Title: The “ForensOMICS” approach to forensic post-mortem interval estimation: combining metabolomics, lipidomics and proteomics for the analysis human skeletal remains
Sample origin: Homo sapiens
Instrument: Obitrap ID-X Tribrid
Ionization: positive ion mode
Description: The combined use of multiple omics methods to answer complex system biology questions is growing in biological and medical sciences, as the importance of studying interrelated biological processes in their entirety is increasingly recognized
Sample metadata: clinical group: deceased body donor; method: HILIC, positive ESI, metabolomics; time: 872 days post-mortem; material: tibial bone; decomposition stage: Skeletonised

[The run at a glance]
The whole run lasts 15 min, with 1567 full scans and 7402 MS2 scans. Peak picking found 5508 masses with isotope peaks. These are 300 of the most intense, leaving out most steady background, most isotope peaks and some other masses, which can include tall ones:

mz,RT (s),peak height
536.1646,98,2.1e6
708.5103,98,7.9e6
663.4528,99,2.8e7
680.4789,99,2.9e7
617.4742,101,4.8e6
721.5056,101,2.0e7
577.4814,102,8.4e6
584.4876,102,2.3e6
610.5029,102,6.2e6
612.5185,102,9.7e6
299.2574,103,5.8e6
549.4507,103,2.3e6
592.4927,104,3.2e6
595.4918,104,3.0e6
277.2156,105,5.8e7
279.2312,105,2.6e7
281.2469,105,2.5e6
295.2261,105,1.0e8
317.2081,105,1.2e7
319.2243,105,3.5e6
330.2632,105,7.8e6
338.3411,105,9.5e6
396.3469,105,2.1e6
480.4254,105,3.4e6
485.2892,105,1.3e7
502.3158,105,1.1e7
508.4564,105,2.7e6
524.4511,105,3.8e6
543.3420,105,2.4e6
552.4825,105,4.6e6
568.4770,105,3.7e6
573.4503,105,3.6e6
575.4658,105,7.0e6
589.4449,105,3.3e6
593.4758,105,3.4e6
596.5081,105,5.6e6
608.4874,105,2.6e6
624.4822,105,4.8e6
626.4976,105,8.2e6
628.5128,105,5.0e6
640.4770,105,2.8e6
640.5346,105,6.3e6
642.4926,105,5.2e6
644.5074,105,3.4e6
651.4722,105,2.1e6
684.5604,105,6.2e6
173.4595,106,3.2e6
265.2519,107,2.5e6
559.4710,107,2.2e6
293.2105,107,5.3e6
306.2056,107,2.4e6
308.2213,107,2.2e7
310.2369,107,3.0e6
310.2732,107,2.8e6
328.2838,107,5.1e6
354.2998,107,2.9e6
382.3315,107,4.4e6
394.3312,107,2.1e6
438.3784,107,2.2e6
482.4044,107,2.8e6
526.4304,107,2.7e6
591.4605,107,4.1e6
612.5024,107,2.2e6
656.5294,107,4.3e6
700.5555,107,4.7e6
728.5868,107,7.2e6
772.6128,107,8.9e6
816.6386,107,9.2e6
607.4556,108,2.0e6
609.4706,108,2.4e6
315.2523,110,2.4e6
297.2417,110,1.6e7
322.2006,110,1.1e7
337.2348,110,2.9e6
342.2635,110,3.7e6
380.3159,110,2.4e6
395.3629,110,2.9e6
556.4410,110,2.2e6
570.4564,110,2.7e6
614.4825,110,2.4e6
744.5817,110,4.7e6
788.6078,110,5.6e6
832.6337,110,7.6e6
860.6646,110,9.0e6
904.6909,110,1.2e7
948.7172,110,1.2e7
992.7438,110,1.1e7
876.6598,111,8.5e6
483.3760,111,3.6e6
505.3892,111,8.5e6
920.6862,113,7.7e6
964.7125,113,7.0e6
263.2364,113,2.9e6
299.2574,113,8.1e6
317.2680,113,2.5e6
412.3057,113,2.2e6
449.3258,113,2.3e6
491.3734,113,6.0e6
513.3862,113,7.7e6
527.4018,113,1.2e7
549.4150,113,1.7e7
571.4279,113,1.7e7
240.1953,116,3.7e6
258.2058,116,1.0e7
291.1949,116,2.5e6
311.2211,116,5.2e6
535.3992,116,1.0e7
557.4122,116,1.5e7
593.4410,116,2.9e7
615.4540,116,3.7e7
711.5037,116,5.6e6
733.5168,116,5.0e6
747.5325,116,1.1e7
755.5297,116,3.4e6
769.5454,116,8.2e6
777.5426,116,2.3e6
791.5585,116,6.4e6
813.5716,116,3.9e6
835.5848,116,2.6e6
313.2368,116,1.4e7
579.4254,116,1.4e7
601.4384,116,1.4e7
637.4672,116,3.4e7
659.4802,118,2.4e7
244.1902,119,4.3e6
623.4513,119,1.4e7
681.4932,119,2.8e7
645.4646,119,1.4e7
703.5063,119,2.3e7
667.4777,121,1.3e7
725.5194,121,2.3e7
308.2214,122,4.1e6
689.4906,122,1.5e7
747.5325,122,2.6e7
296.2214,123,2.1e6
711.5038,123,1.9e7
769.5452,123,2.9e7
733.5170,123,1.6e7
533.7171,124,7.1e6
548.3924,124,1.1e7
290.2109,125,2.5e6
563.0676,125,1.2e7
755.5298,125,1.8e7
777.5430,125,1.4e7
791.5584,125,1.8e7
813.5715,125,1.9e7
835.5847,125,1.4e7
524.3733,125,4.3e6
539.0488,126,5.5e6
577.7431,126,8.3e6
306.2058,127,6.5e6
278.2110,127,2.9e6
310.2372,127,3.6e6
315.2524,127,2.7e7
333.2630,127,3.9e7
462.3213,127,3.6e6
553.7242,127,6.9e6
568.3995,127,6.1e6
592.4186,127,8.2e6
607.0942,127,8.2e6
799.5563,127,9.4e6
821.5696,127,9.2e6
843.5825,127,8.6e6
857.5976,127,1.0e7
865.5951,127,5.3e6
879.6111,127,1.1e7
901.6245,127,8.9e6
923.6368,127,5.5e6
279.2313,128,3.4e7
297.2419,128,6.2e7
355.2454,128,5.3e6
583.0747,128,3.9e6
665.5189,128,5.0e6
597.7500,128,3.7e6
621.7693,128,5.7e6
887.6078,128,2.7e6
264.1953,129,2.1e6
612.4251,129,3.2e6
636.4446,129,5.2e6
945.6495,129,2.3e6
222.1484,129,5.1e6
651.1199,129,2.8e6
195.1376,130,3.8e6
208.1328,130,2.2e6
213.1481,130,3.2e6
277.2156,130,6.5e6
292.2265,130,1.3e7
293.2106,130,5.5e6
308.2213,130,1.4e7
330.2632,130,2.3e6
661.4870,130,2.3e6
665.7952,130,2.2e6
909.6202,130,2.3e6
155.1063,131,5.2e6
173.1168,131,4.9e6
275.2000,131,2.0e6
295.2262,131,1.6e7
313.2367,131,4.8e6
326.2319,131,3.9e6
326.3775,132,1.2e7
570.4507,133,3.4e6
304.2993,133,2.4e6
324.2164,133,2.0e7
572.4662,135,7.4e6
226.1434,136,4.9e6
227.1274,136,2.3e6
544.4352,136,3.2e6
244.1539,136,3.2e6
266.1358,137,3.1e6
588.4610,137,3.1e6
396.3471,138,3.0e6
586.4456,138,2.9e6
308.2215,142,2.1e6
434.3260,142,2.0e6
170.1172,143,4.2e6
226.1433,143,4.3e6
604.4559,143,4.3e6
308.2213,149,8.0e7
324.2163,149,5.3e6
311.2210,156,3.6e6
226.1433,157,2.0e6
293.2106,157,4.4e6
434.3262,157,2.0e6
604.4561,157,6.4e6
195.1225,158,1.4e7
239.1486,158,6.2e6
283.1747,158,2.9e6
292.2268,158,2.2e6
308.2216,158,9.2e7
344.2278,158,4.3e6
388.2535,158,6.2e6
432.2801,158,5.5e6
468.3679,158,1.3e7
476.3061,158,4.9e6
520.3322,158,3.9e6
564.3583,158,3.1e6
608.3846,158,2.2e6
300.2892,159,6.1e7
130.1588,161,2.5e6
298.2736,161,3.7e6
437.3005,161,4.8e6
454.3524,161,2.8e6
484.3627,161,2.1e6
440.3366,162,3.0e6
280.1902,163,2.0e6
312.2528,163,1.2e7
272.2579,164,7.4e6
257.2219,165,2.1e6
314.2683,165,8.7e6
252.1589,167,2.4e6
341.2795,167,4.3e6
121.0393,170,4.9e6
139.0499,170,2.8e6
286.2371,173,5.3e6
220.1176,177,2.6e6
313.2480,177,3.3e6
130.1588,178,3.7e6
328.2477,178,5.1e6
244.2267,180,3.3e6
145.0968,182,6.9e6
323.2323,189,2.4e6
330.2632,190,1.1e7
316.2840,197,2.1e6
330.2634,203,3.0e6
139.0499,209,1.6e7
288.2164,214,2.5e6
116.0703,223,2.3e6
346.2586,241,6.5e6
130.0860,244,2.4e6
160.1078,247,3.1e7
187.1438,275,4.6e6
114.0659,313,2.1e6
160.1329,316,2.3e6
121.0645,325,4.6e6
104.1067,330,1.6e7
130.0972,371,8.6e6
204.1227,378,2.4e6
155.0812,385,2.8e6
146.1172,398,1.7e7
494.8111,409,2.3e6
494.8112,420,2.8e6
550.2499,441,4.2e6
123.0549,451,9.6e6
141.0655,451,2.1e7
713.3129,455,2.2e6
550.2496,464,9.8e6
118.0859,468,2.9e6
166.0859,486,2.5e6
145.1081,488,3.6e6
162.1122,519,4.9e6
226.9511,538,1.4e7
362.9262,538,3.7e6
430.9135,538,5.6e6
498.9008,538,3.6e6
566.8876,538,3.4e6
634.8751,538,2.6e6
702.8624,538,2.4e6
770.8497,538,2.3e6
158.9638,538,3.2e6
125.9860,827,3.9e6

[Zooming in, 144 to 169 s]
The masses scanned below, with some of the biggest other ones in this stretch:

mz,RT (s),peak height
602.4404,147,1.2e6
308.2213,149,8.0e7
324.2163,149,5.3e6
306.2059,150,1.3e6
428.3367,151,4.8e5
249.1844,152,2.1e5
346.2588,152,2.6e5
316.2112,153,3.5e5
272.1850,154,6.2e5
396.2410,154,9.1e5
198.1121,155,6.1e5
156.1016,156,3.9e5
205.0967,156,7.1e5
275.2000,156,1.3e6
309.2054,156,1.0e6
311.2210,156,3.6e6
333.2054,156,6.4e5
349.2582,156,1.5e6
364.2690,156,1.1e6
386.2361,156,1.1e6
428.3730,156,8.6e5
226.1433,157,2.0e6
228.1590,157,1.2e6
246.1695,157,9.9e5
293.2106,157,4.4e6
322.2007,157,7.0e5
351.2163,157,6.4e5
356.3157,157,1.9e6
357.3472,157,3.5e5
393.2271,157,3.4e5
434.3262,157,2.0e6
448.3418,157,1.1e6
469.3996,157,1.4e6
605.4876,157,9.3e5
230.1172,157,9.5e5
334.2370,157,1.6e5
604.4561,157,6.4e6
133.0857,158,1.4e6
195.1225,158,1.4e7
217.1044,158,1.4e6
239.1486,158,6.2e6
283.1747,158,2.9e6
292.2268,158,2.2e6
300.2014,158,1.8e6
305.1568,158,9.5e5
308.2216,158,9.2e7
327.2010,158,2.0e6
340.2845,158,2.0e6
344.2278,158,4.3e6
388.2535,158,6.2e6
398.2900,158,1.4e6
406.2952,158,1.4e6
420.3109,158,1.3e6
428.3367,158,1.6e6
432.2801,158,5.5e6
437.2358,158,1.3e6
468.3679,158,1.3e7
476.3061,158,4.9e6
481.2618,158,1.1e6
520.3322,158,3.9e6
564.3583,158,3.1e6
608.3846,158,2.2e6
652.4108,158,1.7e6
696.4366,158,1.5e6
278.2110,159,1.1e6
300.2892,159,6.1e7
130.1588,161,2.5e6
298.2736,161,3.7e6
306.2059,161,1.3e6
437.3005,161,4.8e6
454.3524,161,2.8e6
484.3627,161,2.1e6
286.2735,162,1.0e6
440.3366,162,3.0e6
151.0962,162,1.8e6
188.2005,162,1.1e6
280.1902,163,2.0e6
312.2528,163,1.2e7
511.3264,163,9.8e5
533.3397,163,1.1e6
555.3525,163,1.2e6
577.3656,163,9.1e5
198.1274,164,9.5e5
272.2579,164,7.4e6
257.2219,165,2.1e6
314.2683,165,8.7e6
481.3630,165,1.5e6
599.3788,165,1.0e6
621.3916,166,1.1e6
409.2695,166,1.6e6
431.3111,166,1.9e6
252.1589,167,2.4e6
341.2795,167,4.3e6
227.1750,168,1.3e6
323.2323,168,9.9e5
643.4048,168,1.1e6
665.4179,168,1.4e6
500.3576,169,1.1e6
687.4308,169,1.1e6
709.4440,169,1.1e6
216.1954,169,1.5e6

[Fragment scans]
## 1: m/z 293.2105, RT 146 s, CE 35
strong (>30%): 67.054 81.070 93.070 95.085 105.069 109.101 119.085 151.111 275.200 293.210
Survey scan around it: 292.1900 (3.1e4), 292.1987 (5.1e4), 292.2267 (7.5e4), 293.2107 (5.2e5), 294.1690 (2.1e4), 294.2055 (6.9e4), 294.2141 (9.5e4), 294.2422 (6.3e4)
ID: Composition C18H29O3+; not identified further. Likely class: Fatty Acyls. Possibly formed in the source.
Assigned peaks:
  67.054: C5H7+
  81.070: C6H9+
  93.070: C7H9+
  95.085: C7H11+ (C11H18O3 lost)
  105.069: C8H9+ (C10H20O3 lost)
  109.101: C8H13+ (C10H16O3 lost)
  119.085: C9H11+ (C9H18O3 lost)
  151.111: C10H15O+ (C8H14O2 lost)
  275.200: C18H27O2+ (H2O lost)
  293.210: C18H29O3+ precursor

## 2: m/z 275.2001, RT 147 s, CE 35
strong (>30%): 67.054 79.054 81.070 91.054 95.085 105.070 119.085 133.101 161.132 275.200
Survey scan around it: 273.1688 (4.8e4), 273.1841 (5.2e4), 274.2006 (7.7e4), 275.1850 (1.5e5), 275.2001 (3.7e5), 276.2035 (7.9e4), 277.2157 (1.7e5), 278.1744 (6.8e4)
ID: Appears at about the same time as scan 1, which has this ion among its fragments, so it may be a piece broken off in the ion source. Without that clue: Composition C18H27O2+; not identified further. Possibly formed in the source.
Assigned peaks:
  67.054: C5H7+
  79.054: C6H7+ (C12H20O2 lost)
  81.070: C6H9+ (C12H18O2 lost)
  91.054: C7H7+ (C11H20O2 lost)
  95.085: C7H11+ (C11H16O2 lost)
  105.070: C8H9+ (C10H18O2 lost)
  119.085: C9H11+ (C9H16O2 lost)
  133.101: C10H13+ (C8H14O2 lost)
  161.132: C12H17+ (C6H10O2 lost)
  275.200: C18H27O2+ precursor

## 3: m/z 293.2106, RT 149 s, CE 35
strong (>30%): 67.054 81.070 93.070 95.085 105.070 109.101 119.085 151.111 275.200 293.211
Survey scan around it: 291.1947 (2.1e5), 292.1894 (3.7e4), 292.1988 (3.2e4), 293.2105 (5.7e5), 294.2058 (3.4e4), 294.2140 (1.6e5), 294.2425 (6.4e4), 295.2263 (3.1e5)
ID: Composition C18H29O3+; not identified further. Possibly formed in the source.
Assigned peaks:
  67.054: C5H7+
  81.070: C6H9+
  93.070: C7H9+
  95.085: C7H11+ (C11H18O3 lost)
  105.070: C8H9+ (C10H20O3 lost)
  109.101: C8H13+ (C10H16O3 lost)
  119.085: C9H11+ (C9H18O3 lost)
  151.111: C10H15O+ (C8H14O2 lost)
  275.200: C18H27O2+ (H2O lost)
  293.211: C18H29O3+ precursor

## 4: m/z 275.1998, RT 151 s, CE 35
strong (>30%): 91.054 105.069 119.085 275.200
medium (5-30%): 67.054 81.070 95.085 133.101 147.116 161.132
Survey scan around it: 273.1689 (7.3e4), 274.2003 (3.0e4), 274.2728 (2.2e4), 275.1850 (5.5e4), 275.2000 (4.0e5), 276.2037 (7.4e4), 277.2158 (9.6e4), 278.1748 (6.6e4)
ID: Elutes with scan 1, whose fragments include this mass, so it may be a piece formed before the scan. From this scan alone: Composition C18H27O2+; not identified further. Likely class: Fatty Acyls. Possibly formed in the source.
Assigned peaks:
  67.054: C5H7+
  81.070: C6H9+ (C12H18O2 lost)
  91.054: C7H7+ (C11H20O2 lost)
  95.085: C7H11+ (C11H16O2 lost)
  105.069: C8H9+ (C10H18O2 lost)
  119.085: C9H11+ (C9H16O2 lost)
  133.101: C10H13+ (C8H14O2 lost)
  147.116: C11H15+ (C7H12O2 lost)
  161.132: C12H17+ (C6H10O2 lost)
  275.200: C18H27O2+ precursor

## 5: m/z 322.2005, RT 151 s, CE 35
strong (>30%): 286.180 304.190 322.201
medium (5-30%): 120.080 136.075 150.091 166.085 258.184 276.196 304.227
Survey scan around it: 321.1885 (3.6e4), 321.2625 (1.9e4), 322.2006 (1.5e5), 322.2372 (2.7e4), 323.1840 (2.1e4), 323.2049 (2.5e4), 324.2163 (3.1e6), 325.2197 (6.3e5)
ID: Composition C18H28NO4+; not identified further.
Assigned peaks:
  120.080: C8H10N+
  136.075: C8H10NO+ (C10H18O3 lost)
  150.091: C9H12NO+ (C9H16O3 lost)
  166.085: C9H12NO2+ (C9H16O2 lost)
  258.184: C17H24NO+ (CH2O2 + H2O lost)
  286.180: C18H24NO2+ (2 H2O lost)
  304.190: C18H26NO3+ (H2O lost)
  322.201: C18H28NO4+ precursor

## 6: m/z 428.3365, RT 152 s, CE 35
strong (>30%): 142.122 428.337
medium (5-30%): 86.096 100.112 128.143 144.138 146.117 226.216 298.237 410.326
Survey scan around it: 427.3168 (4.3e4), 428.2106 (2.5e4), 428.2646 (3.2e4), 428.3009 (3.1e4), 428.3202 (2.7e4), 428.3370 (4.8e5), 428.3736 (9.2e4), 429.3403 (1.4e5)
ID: Ion formula probably C24H46NO5+.
Assigned peaks:
  86.096: C5H12N+
  100.112: C6H14N+
  128.143: C8H18N+
  142.122: C8H16NO+
  144.138: C8H18NO+
  146.117: C7H16NO2+
  226.216: C14H28NO+
  298.237: C17H32NO3+ (C7H14O2 lost)
  428.337: C24H46NO5+ precursor

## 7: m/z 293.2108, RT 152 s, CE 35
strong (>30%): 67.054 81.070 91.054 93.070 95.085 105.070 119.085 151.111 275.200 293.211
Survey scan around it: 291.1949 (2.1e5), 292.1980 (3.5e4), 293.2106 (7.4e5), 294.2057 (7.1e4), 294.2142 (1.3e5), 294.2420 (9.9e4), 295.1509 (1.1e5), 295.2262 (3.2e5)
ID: Composition C18H29O3+; not identified further. Likely class: Fatty Acyls. Possibly formed in the source.
Assigned peaks:
  67.054: C5H7+
  81.070: C6H9+
  91.054: C7H7+
  93.070: C7H9+
  95.085: C7H11+ (C11H18O3 lost)
  105.070: C8H9+ (C10H20O3 lost)
  119.085: C9H11+ (C9H18O3 lost)
  151.111: C10H15O+ (C8H14O2 lost)
  275.200: C18H27O2+ (H2O lost)
  293.211: C18H29O3+ precursor

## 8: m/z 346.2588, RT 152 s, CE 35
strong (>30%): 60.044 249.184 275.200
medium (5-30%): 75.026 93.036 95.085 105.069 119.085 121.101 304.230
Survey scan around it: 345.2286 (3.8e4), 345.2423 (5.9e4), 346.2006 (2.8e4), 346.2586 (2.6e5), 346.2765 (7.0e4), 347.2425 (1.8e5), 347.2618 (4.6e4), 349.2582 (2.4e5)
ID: Composition C18H36NO5+; not identified further. Likely class: Fatty Acyls.
Assigned peaks:
  95.085: C7H11+
  105.069: C8H9+
  119.085: C9H11+
  121.101: C9H13+
  249.184: C16H25O2+
  275.200: C18H27O2+

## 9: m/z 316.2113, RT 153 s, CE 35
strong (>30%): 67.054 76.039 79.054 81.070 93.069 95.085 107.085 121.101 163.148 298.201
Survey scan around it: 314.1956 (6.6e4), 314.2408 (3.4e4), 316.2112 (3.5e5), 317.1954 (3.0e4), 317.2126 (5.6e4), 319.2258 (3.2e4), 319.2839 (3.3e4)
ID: Likely formula C16H29NO5 ([M+H]+, ion C16H30NO5+). Likely class: Carboxylic acids and derivatives.
Assigned peaks:
  67.054: C5H7+
  76.039: C2H6NO2+
  79.054: C6H7+
  81.070: C6H9+
  93.069: C7H9+
  95.085: C7H11+
  107.085: C8H11+
  121.101: C9H13+ (C7H17NO5 lost)
  163.148: C12H19+ (C4H11NO5 lost)
  298.201: C16H28NO4+ (H2O lost)

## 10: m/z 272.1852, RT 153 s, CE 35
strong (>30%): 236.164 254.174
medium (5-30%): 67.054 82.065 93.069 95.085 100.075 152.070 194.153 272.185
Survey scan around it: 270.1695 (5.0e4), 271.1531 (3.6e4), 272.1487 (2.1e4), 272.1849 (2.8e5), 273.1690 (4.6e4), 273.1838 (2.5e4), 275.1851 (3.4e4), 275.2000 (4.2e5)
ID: Likely formula C14H25NO4 ([M+H]+, ion C14H26NO4+).
Assigned peaks:
  67.054: C5H7+
  82.065: C5H8N+ (C9H18O4 lost)
  93.069: C7H9+ (C7H17NO4 lost)
  95.085: C7H11+ (C7H15NO4 lost)
  100.075: C5H10NO+ (C9H16O3 lost)
  194.153: C12H20NO+ (C2H6O3 lost)
  236.164: C14H22NO2+ (2 H2O lost)
  254.174: C14H24NO3+ (H2O lost)
  272.185: C14H26NO4+ precursor

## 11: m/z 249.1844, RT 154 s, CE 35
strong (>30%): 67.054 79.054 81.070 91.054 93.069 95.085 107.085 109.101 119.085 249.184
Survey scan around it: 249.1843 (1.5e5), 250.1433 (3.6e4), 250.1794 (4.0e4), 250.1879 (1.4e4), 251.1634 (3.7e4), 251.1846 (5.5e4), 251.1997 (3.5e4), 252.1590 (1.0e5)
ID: Composition C16H25O2+; not identified further. Likely class: Prenol lipids.
Assigned peaks:
  67.054: C5H7+ (C11H18O2 lost)
  79.054: C6H7+ (C10H18O2 lost)
  81.070: C6H9+ (C10H16O2 lost)
  91.054: C7H7+ (C9H18O2 lost)
  93.069: C7H9+ (C9H16O2 lost)
  95.085: C7H11+ (C9H14O2 lost)
  107.085: C8H11+ (C8H14O2 lost)
  109.101: C8H13+ (C8H12O2 lost)
  119.085: C9H11+ (C7H14O2 lost)
  249.184: C16H25O2+ precursor

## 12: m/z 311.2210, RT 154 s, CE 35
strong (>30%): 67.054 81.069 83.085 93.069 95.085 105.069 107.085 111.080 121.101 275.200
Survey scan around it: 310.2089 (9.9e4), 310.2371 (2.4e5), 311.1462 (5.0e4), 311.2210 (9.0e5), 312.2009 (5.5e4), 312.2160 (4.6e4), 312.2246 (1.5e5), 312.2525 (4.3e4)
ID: Composition C18H31O4+; not identified further. Likely class: Fatty Acyls.
Assigned peaks:
  67.054: C5H7+
  81.069: C6H9+
  83.085: C6H11+
  93.069: C7H9+
  95.085: C7H11+
  105.069: C8H9+
  107.085: C8H11+
  111.080: C7H11O+
  121.101: C9H13+ (C9H18O4 lost)
  275.200: C18H27O2+ (2 H2O lost)

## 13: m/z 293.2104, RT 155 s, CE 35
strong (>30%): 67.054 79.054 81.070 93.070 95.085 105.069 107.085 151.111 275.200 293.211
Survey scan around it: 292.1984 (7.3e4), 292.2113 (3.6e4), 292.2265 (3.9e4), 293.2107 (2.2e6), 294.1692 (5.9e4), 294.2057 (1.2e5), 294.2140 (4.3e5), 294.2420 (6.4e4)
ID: Appears at about the same time as scan 12, and the two masses fit one molecule, C18H30O4, as [M+H]+ there and [M+H-H2O]+ here. That would make the ion C18H29O3+.
Assigned peaks:
  67.054: C5H7+
  79.054: C6H7+
  81.070: C6H9+
  93.070: C7H9+
  95.085: C7H11+ (C11H18O3 lost)
  105.069: C8H9+ (C10H20O3 lost)
  107.085: C8H11+ (C10H18O3 lost)
  151.111: C10H15O+ (C8H14O2 lost)
  275.200: C18H27O2+ (H2O lost)
  293.211: C18H29O3+ precursor

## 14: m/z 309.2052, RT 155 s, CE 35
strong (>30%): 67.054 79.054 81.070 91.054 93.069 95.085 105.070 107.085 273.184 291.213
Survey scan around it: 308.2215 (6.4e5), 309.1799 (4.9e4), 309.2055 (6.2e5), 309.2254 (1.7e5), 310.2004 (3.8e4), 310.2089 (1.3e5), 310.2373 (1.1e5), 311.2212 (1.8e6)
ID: Composition C18H29O4+; not identified further.
Assigned peaks:
  67.054: C5H7+
  79.054: C6H7+
  81.070: C6H9+
  91.054: C7H7+
  93.069: C7H9+
  95.085: C7H11+
  105.070: C8H9+
  107.085: C8H11+
  273.184: C18H25O2+ (2 H2O lost)

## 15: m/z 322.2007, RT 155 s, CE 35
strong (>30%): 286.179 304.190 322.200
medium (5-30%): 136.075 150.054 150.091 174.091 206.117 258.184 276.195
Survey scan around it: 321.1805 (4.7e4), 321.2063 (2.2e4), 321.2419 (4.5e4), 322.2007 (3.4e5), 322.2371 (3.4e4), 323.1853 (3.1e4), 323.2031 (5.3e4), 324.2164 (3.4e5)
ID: Composition C18H28NO4+; not identified further.
Assigned peaks:
  136.075: C8H10NO+ (C10H18O3 lost)
  150.054: C8H8NO2+ (C10H20O2 lost)
  150.091: C9H12NO+ (C9H16O3 lost)
  174.091: C11H12NO+ (C7H16O3 lost)
  206.117: C12H16NO2+ (C6H12O2 lost)
  258.184: C17H24NO+ (CH2O2 + H2O lost)
  276.195: C17H26NO2+ (CH2O2 lost)
  286.179: C18H24NO2+ (2 H2O lost)
  304.190: C18H26NO3+ (H2O lost)
  322.200: C18H28NO4+ precursor

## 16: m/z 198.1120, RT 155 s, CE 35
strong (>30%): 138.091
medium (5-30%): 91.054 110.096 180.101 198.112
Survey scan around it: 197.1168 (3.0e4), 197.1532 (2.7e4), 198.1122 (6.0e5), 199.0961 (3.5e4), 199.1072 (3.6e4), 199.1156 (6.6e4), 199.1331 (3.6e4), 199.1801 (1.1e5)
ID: Likely formula C10H15NO3 ([M+H]+, ion C10H16NO3+).
Assigned peaks:
  91.054: C7H7+ (C3H9NO3 lost)
  110.096: C7H12N+ (C3H4O3 lost)
  138.091: C8H12NO+ (C2H4O2 lost)
  180.101: C10H14NO2+ (H2O lost)
  198.112: C10H16NO3+ precursor

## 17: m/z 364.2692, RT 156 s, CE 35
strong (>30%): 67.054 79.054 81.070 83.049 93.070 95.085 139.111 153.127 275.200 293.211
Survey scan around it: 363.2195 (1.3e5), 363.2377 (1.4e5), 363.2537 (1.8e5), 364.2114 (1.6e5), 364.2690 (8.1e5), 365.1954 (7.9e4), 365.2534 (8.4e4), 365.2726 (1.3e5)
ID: Likely formula C18H34O6 ([M+NH4]+, ion C18H38NO6+).
Assigned peaks:
  67.054: C5H7+
  79.054: C6H7+
  81.070: C6H9+
  83.049: C5H7O+
  93.070: C7H9+
  95.085: C7H11+
  139.111: C9H15O+
  153.127: C10H17O+
  275.200: C18H27O2+
  293.211: C18H29O3+

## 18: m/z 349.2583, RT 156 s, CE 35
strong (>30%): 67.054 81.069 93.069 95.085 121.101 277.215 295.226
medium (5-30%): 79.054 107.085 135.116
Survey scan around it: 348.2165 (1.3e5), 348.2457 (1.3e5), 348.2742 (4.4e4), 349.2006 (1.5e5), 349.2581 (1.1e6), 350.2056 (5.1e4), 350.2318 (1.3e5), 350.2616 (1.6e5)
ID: Likely formula C18H36O6 ([M+H]+, ion C18H37O6+). Likely class: Fatty Acyls.
Ranked candidates for C18H36O6 [M+H]+:
  9,10,12,13-Tetrahydroxyoctadecanoic acid, CCCCCC(O)C(O)CC(O)C(O)CCCCCCCC(=O)O, p=19%
  O=C(O)CCCCCCCC(O)CCC(O)C(O)CCCCCO (in silico), p=5%
  something else, p=76%
Assigned peaks:
  67.054: C5H7+
  79.054: C6H7+
  81.069: C6H9+
  93.069: C7H9+
  95.085: C7H11+
  107.085: C8H11+
  121.101: C9H13+
  135.116: C10H15+
  277.215: C18H29O2+
  295.226: C18H31O3+ (3 H2O lost)

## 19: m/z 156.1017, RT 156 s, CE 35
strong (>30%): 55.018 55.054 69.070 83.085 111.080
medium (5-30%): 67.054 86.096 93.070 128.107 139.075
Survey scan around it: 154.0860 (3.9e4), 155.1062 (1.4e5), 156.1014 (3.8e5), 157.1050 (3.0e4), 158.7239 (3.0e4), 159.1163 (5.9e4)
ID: Composition C8H14NO2+; not identified further.
Assigned peaks:
  55.018: C3H3O+ (C5H11NO lost)
  55.054: C4H7+ (C4H7NO2 lost)
  67.054: C5H7+ (C3H7NO2 lost)
  69.070: C5H9+ (C3H5NO2 lost)
  83.085: C6H11+ (C2H3NO2 lost)
  86.096: C5H12N+ (C3H2O2 lost)
  93.070: C7H9+ (CH5NO2 lost)
  111.080: C7H11O+ (CH3NO lost)
  128.107: C7H14NO+ (CO lost)
  139.075: C8H11O2+ (NH3 lost)

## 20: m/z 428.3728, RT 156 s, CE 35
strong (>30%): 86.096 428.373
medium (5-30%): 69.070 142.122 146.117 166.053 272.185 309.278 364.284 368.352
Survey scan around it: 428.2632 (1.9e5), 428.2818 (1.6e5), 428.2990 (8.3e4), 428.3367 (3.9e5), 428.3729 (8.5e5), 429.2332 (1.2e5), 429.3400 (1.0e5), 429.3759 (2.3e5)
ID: Composition C25H50NO4+; not identified further. Likely class: Carboxylic acids and derivatives.
Assigned peaks:
  69.070: C5H9+
  86.096: C5H12N+
  142.122: C8H16NO+
  146.117: C7H16NO2+
  272.185: C14H26NO4+ (C11H24 lost)
  309.278: C20H37O2+ (C5H13NO2 lost)
  428.373: C25H50NO4+ precursor

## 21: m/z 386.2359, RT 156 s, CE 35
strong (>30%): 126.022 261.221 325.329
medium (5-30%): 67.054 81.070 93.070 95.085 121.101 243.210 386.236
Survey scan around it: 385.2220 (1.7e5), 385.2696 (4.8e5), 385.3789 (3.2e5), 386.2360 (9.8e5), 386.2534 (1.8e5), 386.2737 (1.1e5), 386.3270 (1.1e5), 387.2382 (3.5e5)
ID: Tentatively the lipid FA 18:3 amide of taurine (C20H35NO4S, [M+H]+).
Assigned peaks:
  67.054: C5H7+
  81.070: C6H9+
  93.070: C7H9+
  95.085: C7H11+
  121.101: C9H13+
  126.022: C2H8NO3S+
  243.210: C18H27+
  261.221: C18H29O+ (C2H7NO3S lost)
  386.236: C20H36NO4S+ precursor

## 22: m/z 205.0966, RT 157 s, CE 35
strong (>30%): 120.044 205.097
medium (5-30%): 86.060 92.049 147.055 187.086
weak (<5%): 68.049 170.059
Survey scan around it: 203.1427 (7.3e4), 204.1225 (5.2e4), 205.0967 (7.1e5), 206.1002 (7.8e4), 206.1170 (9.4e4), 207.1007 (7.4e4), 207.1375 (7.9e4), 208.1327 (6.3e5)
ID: Level 3: related to the [M+H]+ ion of 1,2,3,9-Tetrahydropyrrolo(2,1-b)quinazolin-9-ol, OC1c2ccccc2N=C2CCCN21, with +O (+15.9949 Da). Ion C11H13N2O2+, neutral C11H12N2O2. The formula is firmer than the structure.
Assigned peaks:
  68.049: C4H6N+ (C7H7NO2 lost)
  86.060: C4H8NO+ (C7H5NO lost)
  92.049: C6H6N+ (C5H7NO2 lost)
  120.044: C7H6NO+ (C4H7NO lost)
  170.059: C11H8NO+ (H2O + NH3 lost)
  187.086: C11H11N2O+ (H2O lost)
  205.097: C11H13N2O2+ precursor

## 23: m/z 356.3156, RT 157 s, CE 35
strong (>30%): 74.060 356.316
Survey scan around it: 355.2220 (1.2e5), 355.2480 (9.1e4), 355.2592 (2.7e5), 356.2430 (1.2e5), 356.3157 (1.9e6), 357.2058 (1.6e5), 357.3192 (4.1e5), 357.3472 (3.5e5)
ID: Likely formula C21H41NO3 ([M+H]+, ion C21H42NO3+).
Assigned peaks:
  74.060: C3H8NO+
  356.316: C21H42NO3+ precursor

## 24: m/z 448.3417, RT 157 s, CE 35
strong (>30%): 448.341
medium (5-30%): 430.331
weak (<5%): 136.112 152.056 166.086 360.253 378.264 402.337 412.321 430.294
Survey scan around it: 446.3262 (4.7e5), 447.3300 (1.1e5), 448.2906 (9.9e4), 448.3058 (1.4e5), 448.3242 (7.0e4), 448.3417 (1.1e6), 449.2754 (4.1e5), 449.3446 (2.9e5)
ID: Composition C27H46NO4+; not identified further.
Assigned peaks:
  136.112: C9H14N+
  166.086: C9H12NO2+
  360.253: C22H34NO3+ (C5H12O lost)
  430.331: C27H44NO3+ (H2O lost)
  448.341: C27H46NO4+ precursor

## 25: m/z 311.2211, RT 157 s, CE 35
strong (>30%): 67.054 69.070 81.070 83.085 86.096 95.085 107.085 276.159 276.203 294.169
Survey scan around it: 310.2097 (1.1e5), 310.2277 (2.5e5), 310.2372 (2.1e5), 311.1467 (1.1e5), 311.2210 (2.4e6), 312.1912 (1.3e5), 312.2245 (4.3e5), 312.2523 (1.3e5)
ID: Appears at about the same time as scan 17, and the two masses fit one molecule, C18H34O6, as [M+NH4]+ there and [M+H-2H2O]+ here. Going by this scan only: No confident formula. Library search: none.

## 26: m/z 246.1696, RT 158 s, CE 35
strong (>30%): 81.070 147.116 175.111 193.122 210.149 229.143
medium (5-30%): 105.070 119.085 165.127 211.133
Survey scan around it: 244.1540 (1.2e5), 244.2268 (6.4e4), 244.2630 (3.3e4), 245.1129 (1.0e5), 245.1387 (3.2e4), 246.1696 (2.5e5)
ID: Composition C12H24NO4+; not identified further. Likely class: Fatty Acyls.
Assigned peaks:
  81.070: C6H9+ (C6H15NO4 lost)
  105.070: C8H9+
  119.085: C9H11+
  147.116: C11H15+
  165.127: C11H17O+
  175.111: C12H15O+
  193.122: C12H17O2+ (2 H2O + NH3 lost)
  210.149: C12H20NO2+ (2 H2O lost)
  211.133: C12H19O3+ (H2O + NH3 lost)
  229.143: C12H21O4+ (NH3 lost)

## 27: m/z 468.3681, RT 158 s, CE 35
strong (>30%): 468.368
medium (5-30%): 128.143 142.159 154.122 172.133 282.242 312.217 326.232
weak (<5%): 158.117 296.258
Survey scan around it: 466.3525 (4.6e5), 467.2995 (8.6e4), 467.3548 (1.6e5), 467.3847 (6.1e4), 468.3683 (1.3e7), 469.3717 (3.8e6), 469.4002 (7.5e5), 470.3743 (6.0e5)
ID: Ion formula probably C27H50NO5+.
Assigned peaks:
  128.143: C8H18N+
  142.159: C9H20N+
  154.122: C9H16NO+
  158.117: C8H16NO2+
  172.133: C9H18NO2+
  282.242: C17H32NO2+ (C10H18O3 lost)
  296.258: C18H34NO2+ (C9H16O3 lost)
  312.217: C17H30NO4+ (C10H20O lost)
  326.232: C18H32NO4+ (C9H18O lost)
  468.368: C27H50NO5+ precursor

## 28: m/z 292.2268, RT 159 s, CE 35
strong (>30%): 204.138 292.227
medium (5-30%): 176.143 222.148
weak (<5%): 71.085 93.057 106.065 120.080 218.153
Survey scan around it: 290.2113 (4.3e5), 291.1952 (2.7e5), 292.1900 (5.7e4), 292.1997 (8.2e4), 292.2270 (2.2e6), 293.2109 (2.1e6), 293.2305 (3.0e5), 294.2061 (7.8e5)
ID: Composition C18H30NO2+; not identified further.
Assigned peaks:
  71.085: C5H11+
  106.065: C7H8N+ (C11H22O2 lost)
  120.080: C8H10N+ (C10H20O2 lost)
  176.143: C12H18N+ (C6H12O2 lost)
  204.138: C13H18NO+ (C5H12O lost)
  218.153: C14H20NO+ (C4H10O lost)
  222.148: C13H20NO2+ (C5H10 lost)
  292.227: C18H30NO2+ precursor

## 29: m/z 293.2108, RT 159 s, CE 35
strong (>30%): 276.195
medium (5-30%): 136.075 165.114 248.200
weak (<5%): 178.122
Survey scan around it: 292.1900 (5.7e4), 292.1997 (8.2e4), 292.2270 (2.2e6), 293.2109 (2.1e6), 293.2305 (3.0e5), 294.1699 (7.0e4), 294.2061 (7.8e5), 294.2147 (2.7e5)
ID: Elutes with scan 12, and together they fit one molecule, C18H30O4, as [M+H]+ there and [M+H-H2O]+ here. The ion is then C18H29O3+.

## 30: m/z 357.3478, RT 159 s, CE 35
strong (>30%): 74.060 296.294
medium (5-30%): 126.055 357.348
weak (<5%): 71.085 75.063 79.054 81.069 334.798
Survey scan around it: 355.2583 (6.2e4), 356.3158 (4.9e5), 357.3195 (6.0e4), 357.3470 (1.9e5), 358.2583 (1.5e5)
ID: Likely formula C21H44N2O2 ([M+H]+, ion C21H45N2O2+).
Ranked candidates for C21H44N2O2 [M+H]+:
  3-(hexadecanoylamino)-N,N-dimethylpropan-1-amine oxide, CCCCCCCCCCCCCCCC(=O)NCCC[N+](C)(C)[O-], p=25%
  N-[3-(2-hydroxyethylamino)propyl]hexadecanamide, CCCCCCCCCCCCCCCC(=O)NCCCNCCO, p=6%
  something else, p=69%
Assigned peaks:
  71.085: C5H11+
  74.060: C3H8NO+
  79.054: C6H7+
  81.069: C6H9+
  296.294: C19H38NO+ (C2H7NO lost)
  357.348: C21H45N2O2+ precursor

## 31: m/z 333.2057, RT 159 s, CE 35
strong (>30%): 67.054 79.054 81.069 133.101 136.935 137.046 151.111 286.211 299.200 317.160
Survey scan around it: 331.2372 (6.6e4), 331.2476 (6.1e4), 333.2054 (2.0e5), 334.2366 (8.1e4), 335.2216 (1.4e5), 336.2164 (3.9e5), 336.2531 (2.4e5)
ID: Composition C20H29O4+; not identified further.
Assigned peaks:
  67.054: C5H7+
  79.054: C6H7+
  81.069: C6H9+
  133.101: C10H13+
  151.111: C10H15O+ (C10H14O3 lost)

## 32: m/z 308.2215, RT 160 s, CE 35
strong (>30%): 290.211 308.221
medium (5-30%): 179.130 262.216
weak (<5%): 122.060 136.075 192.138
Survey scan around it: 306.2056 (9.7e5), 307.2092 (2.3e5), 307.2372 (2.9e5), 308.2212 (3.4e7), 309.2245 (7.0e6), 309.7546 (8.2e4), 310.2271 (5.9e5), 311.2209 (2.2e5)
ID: Likely formula C18H29NO3 ([M+H]+, ion C18H30NO3+). Likely class: Pyridines and derivatives.
Assigned peaks:
  122.060: C7H8NO+ (C11H22O2 lost)
  136.075: C8H10NO+ (C10H20O2 lost)
  192.138: C12H18NO+ (C6H12O2 lost)
  262.216: C17H28NO+ (CH2O2 lost)
  290.211: C18H28NO2+ (H2O lost)
  308.221: C18H30NO3+ precursor

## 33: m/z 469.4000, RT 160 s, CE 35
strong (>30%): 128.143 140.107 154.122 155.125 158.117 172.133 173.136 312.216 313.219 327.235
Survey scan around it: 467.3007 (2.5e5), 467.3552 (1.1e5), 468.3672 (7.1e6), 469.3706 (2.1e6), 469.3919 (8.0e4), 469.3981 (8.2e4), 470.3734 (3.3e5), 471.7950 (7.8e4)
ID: No confident formula. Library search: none. The spectrum may be mixed.

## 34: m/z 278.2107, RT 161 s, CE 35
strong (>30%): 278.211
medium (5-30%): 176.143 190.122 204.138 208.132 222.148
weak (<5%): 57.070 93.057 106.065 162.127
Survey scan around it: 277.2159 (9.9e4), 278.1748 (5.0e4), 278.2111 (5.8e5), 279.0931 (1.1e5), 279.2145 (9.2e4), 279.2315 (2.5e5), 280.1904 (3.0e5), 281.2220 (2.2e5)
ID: Composition C17H28NO2+; not identified further.
Assigned peaks:
  57.070: C4H9+
  93.057: C6H7N+•
  106.065: C7H8N+ (C10H20O2 lost)
  162.127: C11H16N+ (C6H12O2 lost)
  176.143: C12H18N+ (C5H10O2 lost)
  190.122: C12H16NO+ (C5H12O lost)
  204.138: C13H18NO+ (C4H10O lost)
  208.132: C12H18NO2+ (C5H10 lost)
  222.148: C13H20NO2+ (C4H8 lost)
  278.211: C17H28NO2+ precursor

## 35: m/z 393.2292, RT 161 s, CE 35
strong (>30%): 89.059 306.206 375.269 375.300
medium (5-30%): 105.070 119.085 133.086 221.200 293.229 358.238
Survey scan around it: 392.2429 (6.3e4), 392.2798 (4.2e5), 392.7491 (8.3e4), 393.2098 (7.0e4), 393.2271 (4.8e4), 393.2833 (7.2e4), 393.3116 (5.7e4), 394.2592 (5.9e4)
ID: No confident formula. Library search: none. The spectrum may be mixed.

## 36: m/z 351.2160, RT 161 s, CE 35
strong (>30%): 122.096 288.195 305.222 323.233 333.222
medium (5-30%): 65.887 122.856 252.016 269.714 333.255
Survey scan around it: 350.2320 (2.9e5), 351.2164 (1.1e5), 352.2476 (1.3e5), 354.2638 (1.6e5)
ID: Ion formula probably C20H31O5+. This scan alone may not settle the call.

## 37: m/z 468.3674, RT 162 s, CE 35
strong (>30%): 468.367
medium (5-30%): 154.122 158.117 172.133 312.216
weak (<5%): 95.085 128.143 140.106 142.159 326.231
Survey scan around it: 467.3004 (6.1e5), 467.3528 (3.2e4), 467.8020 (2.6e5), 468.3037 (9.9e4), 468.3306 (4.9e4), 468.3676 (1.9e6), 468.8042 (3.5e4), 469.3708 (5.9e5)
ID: Ion formula probably C27H50NO5+.
Assigned peaks:
  95.085: C7H11+
  128.143: C8H18N+
  140.106: C8H14NO+
  142.159: C9H20N+
  154.122: C9H16NO+
  158.117: C8H16NO2+
  172.133: C9H18NO2+
  312.216: C17H30NO4+ (C10H20O lost)
  326.231: C18H32NO4+ (C9H18O lost)
  468.367: C27H50NO5+ precursor

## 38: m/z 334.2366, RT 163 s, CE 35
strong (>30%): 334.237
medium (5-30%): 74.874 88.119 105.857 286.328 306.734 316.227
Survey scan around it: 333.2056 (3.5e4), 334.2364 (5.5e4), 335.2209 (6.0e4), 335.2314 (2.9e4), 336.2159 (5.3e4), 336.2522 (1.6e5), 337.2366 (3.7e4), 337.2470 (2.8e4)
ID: Ion formula probably C20H32NO3+.

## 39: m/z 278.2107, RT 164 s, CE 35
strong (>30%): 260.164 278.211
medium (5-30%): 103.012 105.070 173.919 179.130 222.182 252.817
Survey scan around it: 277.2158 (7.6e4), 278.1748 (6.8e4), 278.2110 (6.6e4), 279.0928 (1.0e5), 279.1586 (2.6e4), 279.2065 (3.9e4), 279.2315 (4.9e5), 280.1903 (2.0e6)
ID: Composition C17H28NO2+; not identified further. This scan alone may not settle the call. The spectrum may be mixed.

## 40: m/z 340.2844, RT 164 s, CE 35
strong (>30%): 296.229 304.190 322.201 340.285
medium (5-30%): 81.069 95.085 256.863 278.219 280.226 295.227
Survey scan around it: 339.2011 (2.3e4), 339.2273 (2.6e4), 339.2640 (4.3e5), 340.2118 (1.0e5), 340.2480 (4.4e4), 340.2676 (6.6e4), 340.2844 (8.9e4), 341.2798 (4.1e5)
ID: Ion formula probably C20H38NO3+. This scan alone may not settle the call. Some main peaks are unassigned, so the spectrum may be mixed. The spectrum may be mixed.

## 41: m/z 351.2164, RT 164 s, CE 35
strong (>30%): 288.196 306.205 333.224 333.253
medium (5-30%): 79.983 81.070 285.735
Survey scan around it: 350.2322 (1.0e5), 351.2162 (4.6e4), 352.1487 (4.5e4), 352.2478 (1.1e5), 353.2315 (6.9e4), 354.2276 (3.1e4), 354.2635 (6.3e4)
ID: Composition C20H31O5+; not identified further. This scan alone may not settle the call.

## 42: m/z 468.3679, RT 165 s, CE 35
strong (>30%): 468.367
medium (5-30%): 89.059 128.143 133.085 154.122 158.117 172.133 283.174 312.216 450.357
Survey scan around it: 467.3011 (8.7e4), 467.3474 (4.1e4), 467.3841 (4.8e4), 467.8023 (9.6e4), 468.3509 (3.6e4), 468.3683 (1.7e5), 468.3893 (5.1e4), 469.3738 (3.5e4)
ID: Ion formula probably C27H50NO5+. The spectrum may be mixed.
Assigned peaks:
  128.143: C8H18N+
  154.122: C9H16NO+
  158.117: C8H16NO2+
  172.133: C9H18NO2+
  312.216: C17H30NO4+ (C10H20O lost)
  450.357: C27H48NO4+ (H2O lost)
  468.367: C27H50NO5+ precursor

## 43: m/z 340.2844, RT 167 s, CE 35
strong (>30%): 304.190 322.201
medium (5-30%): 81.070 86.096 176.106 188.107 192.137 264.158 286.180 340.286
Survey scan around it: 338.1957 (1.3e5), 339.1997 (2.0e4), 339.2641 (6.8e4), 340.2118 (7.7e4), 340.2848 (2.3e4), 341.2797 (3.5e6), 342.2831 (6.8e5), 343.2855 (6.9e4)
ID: Ion formula probably C20H38NO3+. This scan alone may not settle the call. Some main peaks are unassigned, so the spectrum may be mixed. The spectrum may be mixed.

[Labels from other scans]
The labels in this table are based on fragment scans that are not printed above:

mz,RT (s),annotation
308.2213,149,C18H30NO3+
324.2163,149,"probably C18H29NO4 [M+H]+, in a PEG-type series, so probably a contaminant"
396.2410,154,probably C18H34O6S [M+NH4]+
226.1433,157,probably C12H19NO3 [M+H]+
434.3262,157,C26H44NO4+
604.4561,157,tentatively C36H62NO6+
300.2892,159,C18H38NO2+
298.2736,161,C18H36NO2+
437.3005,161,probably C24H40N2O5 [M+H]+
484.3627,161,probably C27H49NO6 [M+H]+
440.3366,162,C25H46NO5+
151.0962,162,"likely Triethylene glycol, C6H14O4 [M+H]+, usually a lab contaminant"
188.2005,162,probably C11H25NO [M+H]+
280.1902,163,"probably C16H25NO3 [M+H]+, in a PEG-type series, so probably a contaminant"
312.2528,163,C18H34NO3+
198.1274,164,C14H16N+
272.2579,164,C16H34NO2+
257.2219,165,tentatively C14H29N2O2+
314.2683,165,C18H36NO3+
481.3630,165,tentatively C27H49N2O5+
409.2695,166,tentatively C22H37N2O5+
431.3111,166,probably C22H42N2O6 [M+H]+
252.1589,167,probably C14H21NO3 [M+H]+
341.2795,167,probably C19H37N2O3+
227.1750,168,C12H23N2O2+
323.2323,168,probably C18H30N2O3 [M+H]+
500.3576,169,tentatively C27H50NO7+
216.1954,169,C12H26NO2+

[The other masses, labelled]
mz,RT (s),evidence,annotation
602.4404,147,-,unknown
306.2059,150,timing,"probably [M+H-H2O]+ of the molecule that gives 324.2163 (C18H29NO4), in a PEG-type series, so probably a contaminant"
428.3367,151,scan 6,tentatively C24H46NO5+
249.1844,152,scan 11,C16H25O2+
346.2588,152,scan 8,C18H36NO5+
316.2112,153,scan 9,probably C16H29NO5 [M+H]+
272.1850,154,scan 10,"probably C14H25NO4 [M+H]+, in a PEG-type series, so probably a contaminant"
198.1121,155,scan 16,probably C10H15NO3 [M+H]+
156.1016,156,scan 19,C8H14NO2+
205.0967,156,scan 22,probably C11H12N2O2 [M+H]+
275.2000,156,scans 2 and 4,C18H27O2+
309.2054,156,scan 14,"C18H29O4+, in a PEG-type series, so probably a contaminant"
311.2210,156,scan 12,C18H31O4+
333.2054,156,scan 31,C20H29O4+
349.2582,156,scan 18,probably C18H36O6 [M+H]+
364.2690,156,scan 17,probably C18H34O6 [M+NH4]+
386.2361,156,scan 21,"tentatively FA 18:3 amide of taurine, C20H35NO4S [M+H]+"
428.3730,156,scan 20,C25H50NO4+
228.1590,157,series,"probably an ethoxylated polymer, in a series 44.026 Da apart in neutral mass"
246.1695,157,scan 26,C12H24NO4+
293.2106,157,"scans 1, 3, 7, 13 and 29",C18H29O3+
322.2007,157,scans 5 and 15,C18H28NO4+
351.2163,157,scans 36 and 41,tentatively C20H31O5+
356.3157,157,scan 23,probably C21H41NO3 [M+H]+
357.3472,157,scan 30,probably C21H44N2O2 [M+H]+
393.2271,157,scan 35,unknown
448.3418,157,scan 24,C27H46NO4+
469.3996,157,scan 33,unknown
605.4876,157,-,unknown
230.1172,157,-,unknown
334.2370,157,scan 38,tentatively C20H32NO3+
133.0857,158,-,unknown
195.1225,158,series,"probably an ethoxylated polymer, in a series 44.026 Da apart in neutral mass"
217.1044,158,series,"probably an ethoxylated polymer, in a series 44.026 Da apart in neutral mass"
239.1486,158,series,"probably an ethoxylated polymer, in a series 44.026 Da apart in neutral mass"
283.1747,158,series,"probably an ethoxylated polymer, in a series 44.026 Da apart in neutral mass"
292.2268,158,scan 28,C18H30NO2+
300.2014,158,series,"probably an ethoxylated polymer, in a series 44.026 Da apart in neutral mass"
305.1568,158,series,"probably an ethoxylated polymer, in a series 44.026 Da apart in neutral mass"
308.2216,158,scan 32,probably C18H29NO3 [M+H]+
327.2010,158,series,"probably an ethoxylated polymer, in a series 44.026 Da apart in neutral mass"
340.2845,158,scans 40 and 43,tentatively C20H38NO3+ (the spectrum may be mixed)
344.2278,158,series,"probably an ethoxylated polymer, in a series 44.026 Da apart in neutral mass"
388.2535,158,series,"probably an ethoxylated polymer, in a series 44.026 Da apart in neutral mass"
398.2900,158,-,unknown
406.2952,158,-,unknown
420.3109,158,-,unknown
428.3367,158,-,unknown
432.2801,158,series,"probably an ethoxylated polymer, in a series 44.026 Da apart in neutral mass"
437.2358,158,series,"probably an ethoxylated polymer, in a series 44.026 Da apart in neutral mass"
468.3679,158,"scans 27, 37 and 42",tentatively C27H50NO5+
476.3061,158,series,"probably an ethoxylated polymer, in a series 44.026 Da apart in neutral mass"
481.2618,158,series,"probably an ethoxylated polymer, in a series 44.026 Da apart in neutral mass"
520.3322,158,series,"probably an ethoxylated polymer, in a series 44.026 Da apart in neutral mass"
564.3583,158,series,"probably an ethoxylated polymer, in a series 44.026 Da apart in neutral mass"
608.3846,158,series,"probably an ethoxylated polymer, in a series 44.026 Da apart in neutral mass"
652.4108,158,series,"probably an ethoxylated polymer, in a series 44.026 Da apart in neutral mass"
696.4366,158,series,"probably an ethoxylated polymer, in a series 44.026 Da apart in neutral mass"
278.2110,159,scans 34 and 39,C17H28NO2+
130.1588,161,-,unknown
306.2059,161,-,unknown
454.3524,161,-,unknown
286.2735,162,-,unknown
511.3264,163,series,"probably an ethoxylated polymer, in a series 44.026 Da apart in neutral mass"
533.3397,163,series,"probably an ethoxylated polymer, in a series 44.026 Da apart in neutral mass"
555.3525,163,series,"probably an ethoxylated polymer, in a series 44.026 Da apart in neutral mass"
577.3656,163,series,"probably an ethoxylated polymer, in a series 44.026 Da apart in neutral mass"
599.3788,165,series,"probably an ethoxylated polymer, in a series 44.026 Da apart in neutral mass"
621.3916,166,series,"probably an ethoxylated polymer, in a series 44.026 Da apart in neutral mass"
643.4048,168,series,"probably an ethoxylated polymer, in a series 44.026 Da apart in neutral mass"
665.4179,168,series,"probably an ethoxylated polymer, in a series 44.026 Da apart in neutral mass"
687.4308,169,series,"probably an ethoxylated polymer, in a series 44.026 Da apart in neutral mass"
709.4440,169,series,"probably an ethoxylated polymer, in a series 44.026 Da apart in neutral mass"

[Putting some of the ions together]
- At 149 s, 2 masses probably come from one molecule, C18H29NO4, in a PEG-type series, so probably a contaminant: 324.2163 [M+H]+ and 306.2059 [M+H-H2O]+.